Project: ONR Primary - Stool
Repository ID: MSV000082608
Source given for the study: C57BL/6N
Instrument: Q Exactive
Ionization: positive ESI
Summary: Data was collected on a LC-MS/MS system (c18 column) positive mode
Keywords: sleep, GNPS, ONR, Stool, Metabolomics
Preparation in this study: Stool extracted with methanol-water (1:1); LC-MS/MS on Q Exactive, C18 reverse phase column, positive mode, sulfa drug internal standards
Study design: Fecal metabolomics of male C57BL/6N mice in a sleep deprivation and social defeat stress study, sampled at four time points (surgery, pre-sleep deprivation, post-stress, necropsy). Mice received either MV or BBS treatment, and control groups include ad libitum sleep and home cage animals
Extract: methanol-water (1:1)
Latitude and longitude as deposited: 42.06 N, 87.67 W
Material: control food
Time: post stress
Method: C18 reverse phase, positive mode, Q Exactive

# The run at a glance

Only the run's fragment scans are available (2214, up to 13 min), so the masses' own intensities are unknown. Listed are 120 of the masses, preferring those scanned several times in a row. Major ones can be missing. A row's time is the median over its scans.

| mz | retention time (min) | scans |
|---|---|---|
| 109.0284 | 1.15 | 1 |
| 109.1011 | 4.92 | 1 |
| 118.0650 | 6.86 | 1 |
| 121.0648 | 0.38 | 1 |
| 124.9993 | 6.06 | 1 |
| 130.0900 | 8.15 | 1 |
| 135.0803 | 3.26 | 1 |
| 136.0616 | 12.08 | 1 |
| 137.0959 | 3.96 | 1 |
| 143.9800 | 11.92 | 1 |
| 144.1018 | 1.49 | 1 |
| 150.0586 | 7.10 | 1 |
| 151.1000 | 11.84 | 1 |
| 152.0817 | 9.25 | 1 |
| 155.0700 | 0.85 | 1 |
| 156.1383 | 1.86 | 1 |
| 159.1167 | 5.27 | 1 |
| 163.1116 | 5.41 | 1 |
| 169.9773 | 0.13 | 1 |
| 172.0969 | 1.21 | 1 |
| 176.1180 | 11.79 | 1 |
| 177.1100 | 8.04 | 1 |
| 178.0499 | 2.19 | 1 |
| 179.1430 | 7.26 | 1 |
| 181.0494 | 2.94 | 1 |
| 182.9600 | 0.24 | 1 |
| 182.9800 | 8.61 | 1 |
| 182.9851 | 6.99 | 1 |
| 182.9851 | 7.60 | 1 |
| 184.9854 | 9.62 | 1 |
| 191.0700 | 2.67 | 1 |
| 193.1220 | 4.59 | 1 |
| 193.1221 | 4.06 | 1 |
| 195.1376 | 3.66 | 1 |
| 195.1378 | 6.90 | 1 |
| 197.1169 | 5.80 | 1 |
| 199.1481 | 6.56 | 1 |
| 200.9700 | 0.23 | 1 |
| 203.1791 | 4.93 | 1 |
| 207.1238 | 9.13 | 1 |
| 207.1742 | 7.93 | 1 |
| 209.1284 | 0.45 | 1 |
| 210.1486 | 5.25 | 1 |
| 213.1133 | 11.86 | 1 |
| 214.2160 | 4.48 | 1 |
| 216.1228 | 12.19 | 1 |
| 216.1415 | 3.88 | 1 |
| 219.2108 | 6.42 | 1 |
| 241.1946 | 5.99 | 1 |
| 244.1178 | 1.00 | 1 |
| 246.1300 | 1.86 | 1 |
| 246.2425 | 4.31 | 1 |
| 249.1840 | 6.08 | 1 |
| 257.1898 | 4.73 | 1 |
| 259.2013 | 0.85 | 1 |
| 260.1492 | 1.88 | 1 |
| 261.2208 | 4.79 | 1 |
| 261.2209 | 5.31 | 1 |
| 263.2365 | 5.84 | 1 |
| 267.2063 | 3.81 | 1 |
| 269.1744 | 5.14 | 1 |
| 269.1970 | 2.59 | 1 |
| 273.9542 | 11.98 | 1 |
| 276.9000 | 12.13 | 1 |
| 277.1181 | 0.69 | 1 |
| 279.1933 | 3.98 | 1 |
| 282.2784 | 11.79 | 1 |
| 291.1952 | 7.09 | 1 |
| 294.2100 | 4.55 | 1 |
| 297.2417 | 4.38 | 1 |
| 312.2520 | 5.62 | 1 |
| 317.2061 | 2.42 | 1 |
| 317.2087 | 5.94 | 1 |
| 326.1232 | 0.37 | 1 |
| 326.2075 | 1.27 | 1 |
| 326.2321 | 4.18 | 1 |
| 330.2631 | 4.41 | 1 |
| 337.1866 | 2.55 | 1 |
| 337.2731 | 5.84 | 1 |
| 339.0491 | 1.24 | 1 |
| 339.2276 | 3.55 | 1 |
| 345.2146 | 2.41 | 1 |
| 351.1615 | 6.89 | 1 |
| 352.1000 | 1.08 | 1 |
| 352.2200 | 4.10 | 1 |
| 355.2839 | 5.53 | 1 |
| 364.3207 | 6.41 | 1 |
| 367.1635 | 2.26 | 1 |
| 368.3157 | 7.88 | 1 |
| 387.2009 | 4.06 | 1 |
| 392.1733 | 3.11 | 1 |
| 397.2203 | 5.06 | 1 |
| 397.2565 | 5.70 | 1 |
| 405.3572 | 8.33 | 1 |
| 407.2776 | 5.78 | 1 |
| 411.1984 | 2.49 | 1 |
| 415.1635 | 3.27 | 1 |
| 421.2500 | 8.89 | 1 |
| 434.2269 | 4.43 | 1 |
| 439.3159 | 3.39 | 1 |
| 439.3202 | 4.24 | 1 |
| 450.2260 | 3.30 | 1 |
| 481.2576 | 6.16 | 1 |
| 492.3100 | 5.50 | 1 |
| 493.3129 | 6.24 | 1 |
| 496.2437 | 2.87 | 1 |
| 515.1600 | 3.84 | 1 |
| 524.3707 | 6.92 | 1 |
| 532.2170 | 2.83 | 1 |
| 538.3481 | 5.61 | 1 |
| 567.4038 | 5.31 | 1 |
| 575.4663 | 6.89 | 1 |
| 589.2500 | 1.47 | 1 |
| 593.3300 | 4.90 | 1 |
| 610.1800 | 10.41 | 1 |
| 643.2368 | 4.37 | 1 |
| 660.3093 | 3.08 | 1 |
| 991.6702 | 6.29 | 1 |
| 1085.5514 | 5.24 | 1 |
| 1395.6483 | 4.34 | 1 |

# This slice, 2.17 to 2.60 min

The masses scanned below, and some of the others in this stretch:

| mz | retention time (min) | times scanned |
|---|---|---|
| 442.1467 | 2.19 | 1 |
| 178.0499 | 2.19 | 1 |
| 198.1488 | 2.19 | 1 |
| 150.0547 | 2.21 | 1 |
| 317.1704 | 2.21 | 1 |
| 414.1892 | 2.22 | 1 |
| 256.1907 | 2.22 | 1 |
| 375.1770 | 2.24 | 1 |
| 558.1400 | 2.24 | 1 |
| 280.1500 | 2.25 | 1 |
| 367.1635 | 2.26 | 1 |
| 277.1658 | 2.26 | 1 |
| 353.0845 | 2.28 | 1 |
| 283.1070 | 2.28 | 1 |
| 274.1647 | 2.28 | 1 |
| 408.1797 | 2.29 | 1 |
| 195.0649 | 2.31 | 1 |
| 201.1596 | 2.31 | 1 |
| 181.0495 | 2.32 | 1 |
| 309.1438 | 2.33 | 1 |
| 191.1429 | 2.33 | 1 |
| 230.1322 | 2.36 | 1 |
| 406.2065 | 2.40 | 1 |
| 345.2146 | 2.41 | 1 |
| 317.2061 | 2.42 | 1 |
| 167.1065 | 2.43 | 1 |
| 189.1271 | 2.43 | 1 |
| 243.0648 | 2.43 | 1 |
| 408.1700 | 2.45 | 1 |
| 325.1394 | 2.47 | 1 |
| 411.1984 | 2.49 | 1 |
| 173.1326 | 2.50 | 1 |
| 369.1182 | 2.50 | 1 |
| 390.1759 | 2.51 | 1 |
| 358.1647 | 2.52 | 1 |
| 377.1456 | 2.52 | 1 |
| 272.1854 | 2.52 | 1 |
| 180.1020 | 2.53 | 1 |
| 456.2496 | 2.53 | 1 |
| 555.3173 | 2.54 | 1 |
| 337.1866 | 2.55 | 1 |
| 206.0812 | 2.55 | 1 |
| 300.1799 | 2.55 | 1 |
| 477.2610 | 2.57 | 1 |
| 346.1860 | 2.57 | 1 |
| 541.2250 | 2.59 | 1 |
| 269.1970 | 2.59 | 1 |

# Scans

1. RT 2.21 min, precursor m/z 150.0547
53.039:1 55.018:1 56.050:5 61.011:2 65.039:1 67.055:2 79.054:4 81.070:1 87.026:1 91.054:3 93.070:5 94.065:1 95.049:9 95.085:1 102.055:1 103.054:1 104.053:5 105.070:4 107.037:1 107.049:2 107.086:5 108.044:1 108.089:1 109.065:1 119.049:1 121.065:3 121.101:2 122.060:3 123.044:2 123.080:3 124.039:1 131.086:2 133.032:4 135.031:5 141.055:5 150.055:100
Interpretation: Likely formula C8H7NO2 ([M+H]+, ion C8H8NO2+).

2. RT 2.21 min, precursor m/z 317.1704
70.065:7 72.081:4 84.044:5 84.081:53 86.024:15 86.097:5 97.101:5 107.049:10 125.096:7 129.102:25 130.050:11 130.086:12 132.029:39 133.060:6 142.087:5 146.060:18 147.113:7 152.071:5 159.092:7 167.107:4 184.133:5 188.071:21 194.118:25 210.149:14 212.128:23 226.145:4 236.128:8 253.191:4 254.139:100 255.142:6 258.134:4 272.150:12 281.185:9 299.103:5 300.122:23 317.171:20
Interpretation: Likely formula C14H24N2O6 ([M+H]+, ion C14H25N2O6+).
Peak assignments: 317.171 C14H25N2O6+ precursor; 272.150 C13H22NO5+ (loss of CH3NO); 254.139 C13H20NO4+ (loss of CH5NO2); 236.128 C13H18NO3+; 212.128 C11H18NO3+ (loss of C3H7NO3); 210.149 C12H20NO2+ (loss of C2H5NO4); 194.118 C11H16NO2+ (loss of C3H9NO4); 188.071 C11H10NO2+; 184.133 C10H18NO2+ (loss of C4H7NO4); 159.092 C10H11N2+; 152.071 C8H10NO2+ (loss of C6H15NO4); 147.113 C6H15N2O2+ (loss of C8H10O4); 146.060 C9H8NO+; 142.087 C7H12NO2+ (loss of C7H13NO4); 133.060 C4H9N2O3+ (loss of C10H16O3); 132.029 C4H6NO4+ (loss of C10H19NO2); 130.086 C6H12NO2+ (loss of C8H13NO4); 130.050 C5H8NO3+ (loss of C9H17NO3); 129.102 C6H13N2O+ (loss of C8H12O5); 125.096 C8H13O+ (loss of C6H12N2O5); 107.049 C7H7O+; 97.101 C7H13+; 86.097 C5H12N+; 86.024 C3H4NO2+; 84.081 C5H10N+; 84.044 C4H6NO+; 72.081 C4H10N+; 70.065 C4H8N+

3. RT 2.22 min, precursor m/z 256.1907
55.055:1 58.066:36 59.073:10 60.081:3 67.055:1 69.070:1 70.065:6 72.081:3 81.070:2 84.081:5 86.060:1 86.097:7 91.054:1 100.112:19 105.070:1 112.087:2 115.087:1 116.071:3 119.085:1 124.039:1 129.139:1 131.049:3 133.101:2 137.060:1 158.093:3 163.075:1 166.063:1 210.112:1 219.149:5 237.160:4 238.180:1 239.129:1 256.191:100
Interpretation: Best ion formula, uncertain: C14H26NO3+.
Peak assignments: 256.191 C14H26NO3+ precursor; 133.101 C10H13+; 131.049 C9H7O+; 116.071 C5H10NO2+ (loss of C9H16O); 100.112 C6H14N+ (loss of C8H12O3); 86.097 C5H12N+ (loss of C9H14O3); 84.081 C5H10N+ (loss of C9H16O3); 81.070 C6H9+ (loss of C8H17NO3); 72.081 C4H10N+ (loss of C10H16O3); 70.065 C4H8N+ (loss of C10H18O3); 60.081 C3H10N+ (loss of C11H16O3); 58.066 C3H8N+ (loss of C11H18O3)

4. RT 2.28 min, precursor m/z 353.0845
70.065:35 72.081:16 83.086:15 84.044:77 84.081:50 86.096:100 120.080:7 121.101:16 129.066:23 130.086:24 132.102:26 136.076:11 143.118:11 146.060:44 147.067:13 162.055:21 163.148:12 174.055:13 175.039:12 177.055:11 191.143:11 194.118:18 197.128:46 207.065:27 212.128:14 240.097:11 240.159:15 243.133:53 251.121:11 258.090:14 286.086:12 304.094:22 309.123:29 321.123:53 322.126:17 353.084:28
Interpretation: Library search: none. Formula: undetermined. Low-mass fragments fit 143.118 C7H15N2O+, 136.076 C8H10NO+, 132.102 C6H14NO2+, 130.086 C6H12NO2+, 129.066 C5H9N2O2+, 121.101 C9H13+, 120.080 C8H10N+, 86.096 C5H12N+, 84.081 C5H10N+, 84.044 C4H6NO+, 83.086 C6H11+, 72.081 C4H10N+, 70.065 C4H8N+. Possible markers: 86.096 (leucine or isoleucine immonium), 84.081 (lysine or pipecolate immonium), 84.044 (glutamate or glutamine fragment).

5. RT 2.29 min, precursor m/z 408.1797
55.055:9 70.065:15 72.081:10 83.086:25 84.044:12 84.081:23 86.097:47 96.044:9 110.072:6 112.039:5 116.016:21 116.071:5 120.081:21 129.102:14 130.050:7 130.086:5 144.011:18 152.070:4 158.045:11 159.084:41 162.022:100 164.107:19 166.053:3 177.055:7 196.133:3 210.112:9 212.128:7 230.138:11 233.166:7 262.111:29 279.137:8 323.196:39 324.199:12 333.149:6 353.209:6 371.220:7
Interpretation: Likely formula C16H29N3O7S ([M+H]+, ion C16H30N3O7S+).
Peak assignments: 333.149 C14H25N2O5S+ (loss of C2H5NO2); 279.137 C11H23N2O4S+ (loss of C5H7NO3); 262.111 C11H20NO4S+ (loss of C5H10N2O3); 230.138 C11H20NO4+ (loss of C5H10N2O3S); 212.128 C11H18NO3+ (loss of C5H12N2O4S); 210.112 C11H16NO3+ (loss of C5H14N2O4S); 177.055 C10H9O3+; 164.107 C10H14NO+; 162.022 C5H8NO3S+; 159.084 C8H15OS+; 158.045 C6H8NO4+; 152.070 C8H10NO2+; 144.011 C5H6NO2S+; 130.086 C6H12NO2+; 130.050 C5H8NO3+; 129.102 C6H13N2O+; 120.081 C8H10N+; 116.071 C5H10NO2+; 116.016 C4H6NOS+; 112.039 C5H6NO2+; 110.072 C5H8N3+; 96.044 C5H6NO+; 86.097 C5H12N+; 84.081 C5H10N+; 84.044 C4H6NO+; 83.086 C6H11+; 72.081 C4H10N+; 70.065 C4H8N+; 55.055 C4H7+

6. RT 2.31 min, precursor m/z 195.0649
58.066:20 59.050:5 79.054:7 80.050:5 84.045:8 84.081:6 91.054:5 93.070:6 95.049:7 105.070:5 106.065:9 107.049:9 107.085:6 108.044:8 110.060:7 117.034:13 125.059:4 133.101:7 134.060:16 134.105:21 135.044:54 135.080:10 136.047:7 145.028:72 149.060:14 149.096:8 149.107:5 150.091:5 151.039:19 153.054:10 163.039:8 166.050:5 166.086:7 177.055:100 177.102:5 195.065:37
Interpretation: Composition C10H11O4+; not identified further.
Peak assignments: 195.065 C10H11O4+ precursor; 177.055 C10H9O3+ (loss of H2O); 163.039 C9H7O3+ (loss of CH4O); 153.054 C8H9O3+ (loss of C2H2O); 151.039 C8H7O3+ (loss of C2H4O); 149.060 C9H9O2+ (loss of CH2O2); 145.028 C9H5O2+; 135.044 C8H7O2+ (loss of C2H4O2); 125.059 C7H9O2+ (loss of C3H2O2); 117.034 C8H5O+ (loss of C2H6O3); 107.085 C8H11+ (loss of C2O4); 107.049 C7H7O+ (loss of C3H4O3); 105.070 C8H9+ (loss of C2H2O4); 95.049 C6H7O+ (loss of C4H4O3); 93.070 C7H9+ (loss of C3H2O4); 91.054 C7H7+ (loss of C3H4O4); 79.054 C6H7+ (loss of C4H4O4); 59.050 C3H7O+ (loss of C7H4O3)

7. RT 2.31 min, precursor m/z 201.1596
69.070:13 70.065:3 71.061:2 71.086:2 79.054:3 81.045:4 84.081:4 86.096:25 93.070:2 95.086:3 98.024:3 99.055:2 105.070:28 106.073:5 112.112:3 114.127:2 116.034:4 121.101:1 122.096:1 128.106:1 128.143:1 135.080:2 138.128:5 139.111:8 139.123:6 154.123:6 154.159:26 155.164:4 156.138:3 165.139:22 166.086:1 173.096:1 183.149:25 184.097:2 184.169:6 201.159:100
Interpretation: Likely formula C10H20N2O2 ([M+H]+, ion C10H21N2O2+).
Peak assignments: 201.159 C10H21N2O2+ precursor; 183.149 C10H19N2O+ (loss of H2O); 165.139 C10H17N2+ (loss of 2 H2O); 156.138 C9H18NO+ (loss of CH3NO); 154.123 C9H16NO+ (loss of CH5NO); 139.123 C8H15N2+ (loss of C2H6O2); 139.111 C9H15O+ (loss of CH6N2O); 138.128 C9H16N+ (loss of CH5NO2); 128.143 C8H18N+ (loss of C2H3NO2); 128.106 C7H14NO+ (loss of C3H7NO); 122.096 C8H12N+; 121.101 C9H13+; 114.127 C7H16N+ (loss of C3H5NO2); 112.112 C7H14N+ (loss of C3H7NO2); 105.070 C8H9+; 99.055 C4H7N2O+ (loss of C6H14O); 98.024 C4H4NO2+; 95.086 C7H11+ (loss of C3H10N2O2); 93.070 C7H9+; 86.096 C5H12N+ (loss of C5H9NO2); 84.081 C5H10N+ (loss of C5H11NO2); 81.045 C4H5N2+; 79.054 C6H7+; 71.086 C5H11+ (loss of C5H10N2O2); 71.061 C3H7N2+ (loss of C7H14O2); 70.065 C4H8N+ (loss of C6H13NO2); 69.070 C5H9+ (loss of C5H12N2O2)

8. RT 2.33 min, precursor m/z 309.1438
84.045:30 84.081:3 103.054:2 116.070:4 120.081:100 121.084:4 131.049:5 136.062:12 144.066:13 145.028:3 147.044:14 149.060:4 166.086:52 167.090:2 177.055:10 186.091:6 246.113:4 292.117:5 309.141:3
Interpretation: Likely formula C15H20N2O5 ([M+H]+, ion C15H21N2O5+).
Possible structures for C15H20N2O5 [M+H]+ (probability): COC(=O)C(N)CCC(=O)NC(Cc1ccccc1)C(=O)O (in silico) 15%; not listed 85%
Peak assignments: 309.141 C15H21N2O5+ precursor; 292.117 C15H18NO5+ (loss of NH3); 246.113 C14H16NO3+ (loss of CH5NO2); 186.091 C12H12NO+ (loss of C3H9NO4); 177.055 C10H9O3+ (loss of C5H12N2O2); 166.086 C9H12NO2+ (loss of C6H9NO3); 147.044 C9H7O2+ (loss of C6H14N2O3); 144.066 C6H10NO3+ (loss of C9H11NO2); 131.049 C9H7O+ (loss of C6H14N2O4); 120.081 C8H10N+ (loss of C7H11NO5); 84.045 C4H6NO+

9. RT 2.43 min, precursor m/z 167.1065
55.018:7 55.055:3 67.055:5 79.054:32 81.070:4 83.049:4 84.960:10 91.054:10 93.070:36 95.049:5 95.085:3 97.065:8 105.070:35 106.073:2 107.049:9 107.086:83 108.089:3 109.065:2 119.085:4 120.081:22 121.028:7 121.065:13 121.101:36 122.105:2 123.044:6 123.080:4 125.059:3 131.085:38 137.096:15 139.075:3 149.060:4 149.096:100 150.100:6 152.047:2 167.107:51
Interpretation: Precursor ion composition C10H15O2+; no structure assigned.
Peak assignments: 167.107 C10H15O2+ precursor; 149.096 C10H13O+ (loss of H2O); 137.096 C9H13O+ (loss of CH2O); 131.085 C10H11+ (loss of 2 H2O); 123.080 C8H11O+ (loss of C2H4O); 123.044 C7H7O2+ (loss of C3H8); 121.101 C9H13+ (loss of CH2O2); 121.065 C8H9O+ (loss of C2H6O); 119.085 C9H11+ (loss of CH4O2); 107.086 C8H11+ (loss of C2H4O2); 107.049 C7H7O+ (loss of C3H8O); 105.070 C8H9+ (loss of C2H6O2); 97.065 C6H9O+ (loss of C4H6O); 95.049 C6H7O+ (loss of C4H8O); 93.070 C7H9+ (loss of C3H6O2); 91.054 C7H7+ (loss of C3H8O2); 83.049 C5H7O+ (loss of C5H8O); 81.070 C6H9+ (loss of C4H6O2); 79.054 C6H7+ (loss of C4H8O2); 67.055 C5H7+ (loss of C5H8O2); 55.018 C3H3O+ (loss of C7H12O)

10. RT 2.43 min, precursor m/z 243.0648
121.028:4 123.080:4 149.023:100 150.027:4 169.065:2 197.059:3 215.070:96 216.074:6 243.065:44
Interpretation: Composition C14H11O4+; not identified further.
Peak assignments: 243.065 C14H11O4+ precursor; 215.070 C13H11O3+ (loss of CO); 149.023 C8H5O3+ (loss of C6H6O)

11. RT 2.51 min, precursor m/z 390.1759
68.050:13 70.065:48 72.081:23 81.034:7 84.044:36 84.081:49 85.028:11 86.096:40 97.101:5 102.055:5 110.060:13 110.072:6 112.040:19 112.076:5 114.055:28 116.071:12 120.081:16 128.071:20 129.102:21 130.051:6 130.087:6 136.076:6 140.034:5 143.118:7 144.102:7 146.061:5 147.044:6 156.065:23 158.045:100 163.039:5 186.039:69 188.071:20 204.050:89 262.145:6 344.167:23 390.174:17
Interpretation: Best ion formula, uncertain: C17H28NO9+.
Peak assignments: 390.174 C17H28NO9+ precursor; 204.050 C7H10NO6+ (loss of C10H18O3); 188.071 C11H10NO2+; 186.039 C7H8NO5+; 163.039 C9H7O3+; 158.045 C6H8NO4+; 156.065 C7H10NO3+; 147.044 C9H7O2+; 146.061 C9H8NO+; 144.102 C7H14NO2+; 140.034 C6H6NO3+; 136.076 C8H10NO+; 130.087 C6H12NO2+; 130.051 C5H8NO3+; 128.071 C6H10NO2+; 120.081 C8H10N+; 116.071 C5H10NO2+; 114.055 C5H8NO2+; 112.076 C6H10NO+; 112.040 C5H6NO2+; 110.060 C6H8NO+; 102.055 C4H8NO2+; 97.101 C7H13+; 86.096 C5H12N+; 85.028 C4H5O2+; 84.081 C5H10N+; 84.044 C4H6NO+; 81.034 C5H5O+; 72.081 C4H10N+; 70.065 C4H8N+; 68.050 C4H6N+

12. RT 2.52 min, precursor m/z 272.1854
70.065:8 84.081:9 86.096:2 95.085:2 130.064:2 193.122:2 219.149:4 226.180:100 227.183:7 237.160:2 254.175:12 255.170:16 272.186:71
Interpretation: Likely formula C14H25NO4 ([M+H]+, ion C14H26NO4+).
Peak assignments: 272.186 C14H26NO4+ precursor; 254.175 C14H24NO3+ (loss of H2O); 226.180 C13H24NO2+ (loss of CH2O2); 84.081 C5H10N+ (loss of C9H16O4); 70.065 C4H8N+

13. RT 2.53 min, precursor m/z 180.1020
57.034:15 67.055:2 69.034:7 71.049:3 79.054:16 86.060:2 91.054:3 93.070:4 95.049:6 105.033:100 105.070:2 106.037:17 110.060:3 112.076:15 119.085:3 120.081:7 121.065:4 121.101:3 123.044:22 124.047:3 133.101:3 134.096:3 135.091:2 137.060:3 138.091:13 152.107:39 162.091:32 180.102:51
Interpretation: Composition C10H14NO2+; not identified further.
Peak assignments: 180.102 C10H14NO2+ precursor; 162.091 C10H12NO+ (loss of H2O); 152.107 C9H14NO+ (loss of CO); 138.091 C8H12NO+ (loss of C2H2O); 123.044 C7H7O2+ (loss of C3H7N); 121.065 C8H9O+ (loss of C2H5NO); 120.081 C8H10N+ (loss of C2H4O2); 112.076 C6H10NO+ (loss of C4H4O); 105.033 C7H5O+ (loss of C3H9NO); 95.049 C6H7O+ (loss of C4H7NO); 79.054 C6H7+ (loss of C4H7NO2); 69.034 C4H5O+ (loss of C6H9NO); 57.034 C3H5O+ (loss of C7H9NO)

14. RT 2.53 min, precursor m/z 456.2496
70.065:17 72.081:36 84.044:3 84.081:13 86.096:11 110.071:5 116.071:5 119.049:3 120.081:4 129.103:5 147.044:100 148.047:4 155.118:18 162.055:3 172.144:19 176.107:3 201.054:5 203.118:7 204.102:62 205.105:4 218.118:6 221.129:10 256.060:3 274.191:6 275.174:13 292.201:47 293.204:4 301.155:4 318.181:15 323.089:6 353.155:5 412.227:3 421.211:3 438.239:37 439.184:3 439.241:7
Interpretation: Composition C25H34N3O5+; not identified further.
Peak assignments: 438.239 C25H32N3O4+ (loss of H2O); 318.181 C17H24N3O3+ (loss of C8H10O2); 292.201 C16H26N3O2+ (loss of C9H8O3); 275.174 C16H23N2O2+ (loss of C9H11NO3); 274.191 C16H24N3O+ (loss of C9H10O4); 221.129 C12H17N2O2+; 218.118 C13H16NO2+; 204.102 C12H14NO2+; 203.118 C12H15N2O+; 201.054 C12H9O3+; 172.144 C8H18N3O+; 155.118 C8H15N2O+; 147.044 C9H7O2+; 129.103 C6H13N2O+; 116.071 C5H10NO2+; 110.071 C5H8N3+; 86.096 C5H12N+; 84.081 C5H10N+; 72.081 C4H10N+; 70.065 C4H8N+

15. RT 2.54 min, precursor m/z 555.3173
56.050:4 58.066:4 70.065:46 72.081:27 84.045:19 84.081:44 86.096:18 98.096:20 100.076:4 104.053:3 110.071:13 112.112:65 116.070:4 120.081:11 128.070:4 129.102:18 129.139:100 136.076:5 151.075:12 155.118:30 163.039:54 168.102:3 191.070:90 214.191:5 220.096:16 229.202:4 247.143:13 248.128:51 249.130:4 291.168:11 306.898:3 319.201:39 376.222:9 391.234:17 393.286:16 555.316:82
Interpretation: Likely formula C30H42N4O6 ([M+H]+, ion C30H43N4O6+).
Peak assignments: 555.316 C30H43N4O6+ precursor; 393.286 C21H37N4O3+ (loss of C9H6O3); 391.234 C20H31N4O4+ (loss of C10H12O2); 376.222 C20H30N3O4+ (loss of C10H13NO2); 319.201 C18H27N2O3+; 248.128 C14H18NO3+; 247.143 C14H19N2O2+; 229.202 C11H25N4O+; 220.096 C12H14NO3+; 214.191 C11H24N3O+; 191.070 C11H11O3+; 163.039 C9H7O3+; 155.118 C8H15N2O+; 151.075 C9H11O2+; 136.076 C8H10NO+; 129.139 C7H17N2+; 129.102 C6H13N2O+; 128.070 C6H10NO2+; 120.081 C8H10N+; 116.070 C5H10NO2+; 112.112 C7H14N+; 110.071 C5H8N3+; 100.076 C5H10NO+; 98.096 C6H12N+; 86.096 C5H12N+; 84.081 C5H10N+; 84.045 C4H6NO+; 72.081 C4H10N+; 70.065 C4H8N+; 58.066 C3H8N+; 56.050 C3H6N+

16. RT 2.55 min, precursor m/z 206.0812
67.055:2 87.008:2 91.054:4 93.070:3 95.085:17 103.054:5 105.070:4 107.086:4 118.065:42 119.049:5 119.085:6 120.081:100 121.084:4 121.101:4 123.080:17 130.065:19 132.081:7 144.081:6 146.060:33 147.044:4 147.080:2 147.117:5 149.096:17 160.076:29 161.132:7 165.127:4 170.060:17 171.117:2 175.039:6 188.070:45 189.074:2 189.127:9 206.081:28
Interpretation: Composition C11H12NO3+; not identified further. Possibly formed in the source.
Peak assignments: 206.081 C11H12NO3+ precursor; 188.070 C11H10NO2+ (loss of H2O); 175.039 C10H7O3+ (loss of CH5N); 170.060 C11H8NO+ (loss of 2 H2O); 160.076 C10H10NO+ (loss of CH2O2); 147.044 C9H7O2+ (loss of C2H5NO); 146.060 C9H8NO+ (loss of C2H4O2); 144.081 C10H10N+ (loss of CH2O3); 132.081 C9H10N+ (loss of C2H2O3); 130.065 C9H8N+ (loss of C2H4O3); 123.080 C8H11O+ (loss of C3HNO2); 120.081 C8H10N+ (loss of C3H2O3); 119.085 C9H11+ (loss of C2HNO3); 119.049 C8H7O+ (loss of C3H5NO2); 118.065 C8H8N+ (loss of C3H4O3); 107.086 C8H11+ (loss of C3HNO3); 103.054 C8H7+ (loss of C3H5NO3)

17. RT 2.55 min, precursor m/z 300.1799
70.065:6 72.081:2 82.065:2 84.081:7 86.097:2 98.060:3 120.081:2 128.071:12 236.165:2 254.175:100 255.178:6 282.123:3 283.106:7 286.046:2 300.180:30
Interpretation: Composition C15H26NO5+; not identified further. Class: Carboxylic acids and derivatives.
Peak assignments: 300.180 C15H26NO5+ precursor; 254.175 C14H24NO3+ (loss of CH2O2); 128.071 C6H10NO2+ (loss of C9H16O3); 84.081 C5H10N+; 70.065 C4H8N+

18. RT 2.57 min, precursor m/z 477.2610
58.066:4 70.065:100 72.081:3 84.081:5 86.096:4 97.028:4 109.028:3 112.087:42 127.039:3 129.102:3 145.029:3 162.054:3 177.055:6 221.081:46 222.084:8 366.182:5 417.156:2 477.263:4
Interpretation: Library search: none. Formula: undetermined. Low-mass fragments fit 112.087 C5H10N3+, 84.081 C5H10N+, 70.065 C4H8N+. Possible markers: 70.065 (proline immonium).

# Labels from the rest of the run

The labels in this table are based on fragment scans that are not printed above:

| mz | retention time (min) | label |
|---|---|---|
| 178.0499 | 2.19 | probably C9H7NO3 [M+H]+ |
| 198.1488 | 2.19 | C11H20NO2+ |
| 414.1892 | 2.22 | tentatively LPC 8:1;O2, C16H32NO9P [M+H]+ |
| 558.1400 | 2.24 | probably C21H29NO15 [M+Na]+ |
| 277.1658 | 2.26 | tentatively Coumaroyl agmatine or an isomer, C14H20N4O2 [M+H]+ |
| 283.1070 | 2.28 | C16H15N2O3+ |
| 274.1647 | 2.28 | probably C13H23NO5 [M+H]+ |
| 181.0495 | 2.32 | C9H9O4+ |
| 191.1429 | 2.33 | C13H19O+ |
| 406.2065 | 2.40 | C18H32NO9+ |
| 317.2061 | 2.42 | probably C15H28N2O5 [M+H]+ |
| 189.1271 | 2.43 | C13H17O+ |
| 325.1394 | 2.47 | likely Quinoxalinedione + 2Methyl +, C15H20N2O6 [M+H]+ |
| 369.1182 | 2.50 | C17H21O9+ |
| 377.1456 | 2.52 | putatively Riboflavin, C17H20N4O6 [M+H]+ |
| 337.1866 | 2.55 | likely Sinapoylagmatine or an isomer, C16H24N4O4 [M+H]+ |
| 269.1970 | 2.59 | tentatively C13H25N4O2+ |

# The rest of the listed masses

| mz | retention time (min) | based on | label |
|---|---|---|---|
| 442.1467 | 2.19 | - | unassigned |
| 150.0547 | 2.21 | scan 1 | probably C8H7NO2 [M+H]+ |
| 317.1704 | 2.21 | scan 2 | probably C14H24N2O6 [M+H]+ |
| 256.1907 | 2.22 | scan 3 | tentatively C14H26NO3+ |
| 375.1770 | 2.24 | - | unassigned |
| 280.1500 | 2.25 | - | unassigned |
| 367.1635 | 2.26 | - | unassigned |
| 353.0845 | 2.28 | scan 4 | unassigned |
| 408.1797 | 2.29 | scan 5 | probably C16H29N3O7S [M+H]+ |
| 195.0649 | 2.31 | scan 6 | C10H11O4+ |
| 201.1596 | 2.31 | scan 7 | probably C10H20N2O2 [M+H]+ |
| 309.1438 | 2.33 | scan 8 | probably C15H20N2O5 [M+H]+ |
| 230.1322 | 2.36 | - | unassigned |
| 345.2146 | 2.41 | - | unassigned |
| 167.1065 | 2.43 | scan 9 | C10H15O2+ |
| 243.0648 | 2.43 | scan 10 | C14H11O4+ |
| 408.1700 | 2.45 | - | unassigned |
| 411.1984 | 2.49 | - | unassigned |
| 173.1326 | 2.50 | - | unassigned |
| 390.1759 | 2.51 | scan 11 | tentatively C17H28NO9+ |
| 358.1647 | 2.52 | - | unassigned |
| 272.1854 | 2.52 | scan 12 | probably C14H25NO4 [M+H]+ |
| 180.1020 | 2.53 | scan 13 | C10H14NO2+ |
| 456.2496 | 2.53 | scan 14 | C25H34N3O5+ |
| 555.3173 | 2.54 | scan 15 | probably C30H42N4O6 [M+H]+ |
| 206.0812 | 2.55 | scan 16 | C11H12NO3+ |
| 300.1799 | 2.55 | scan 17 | C15H26NO5+ |
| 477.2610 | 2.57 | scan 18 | unassigned |
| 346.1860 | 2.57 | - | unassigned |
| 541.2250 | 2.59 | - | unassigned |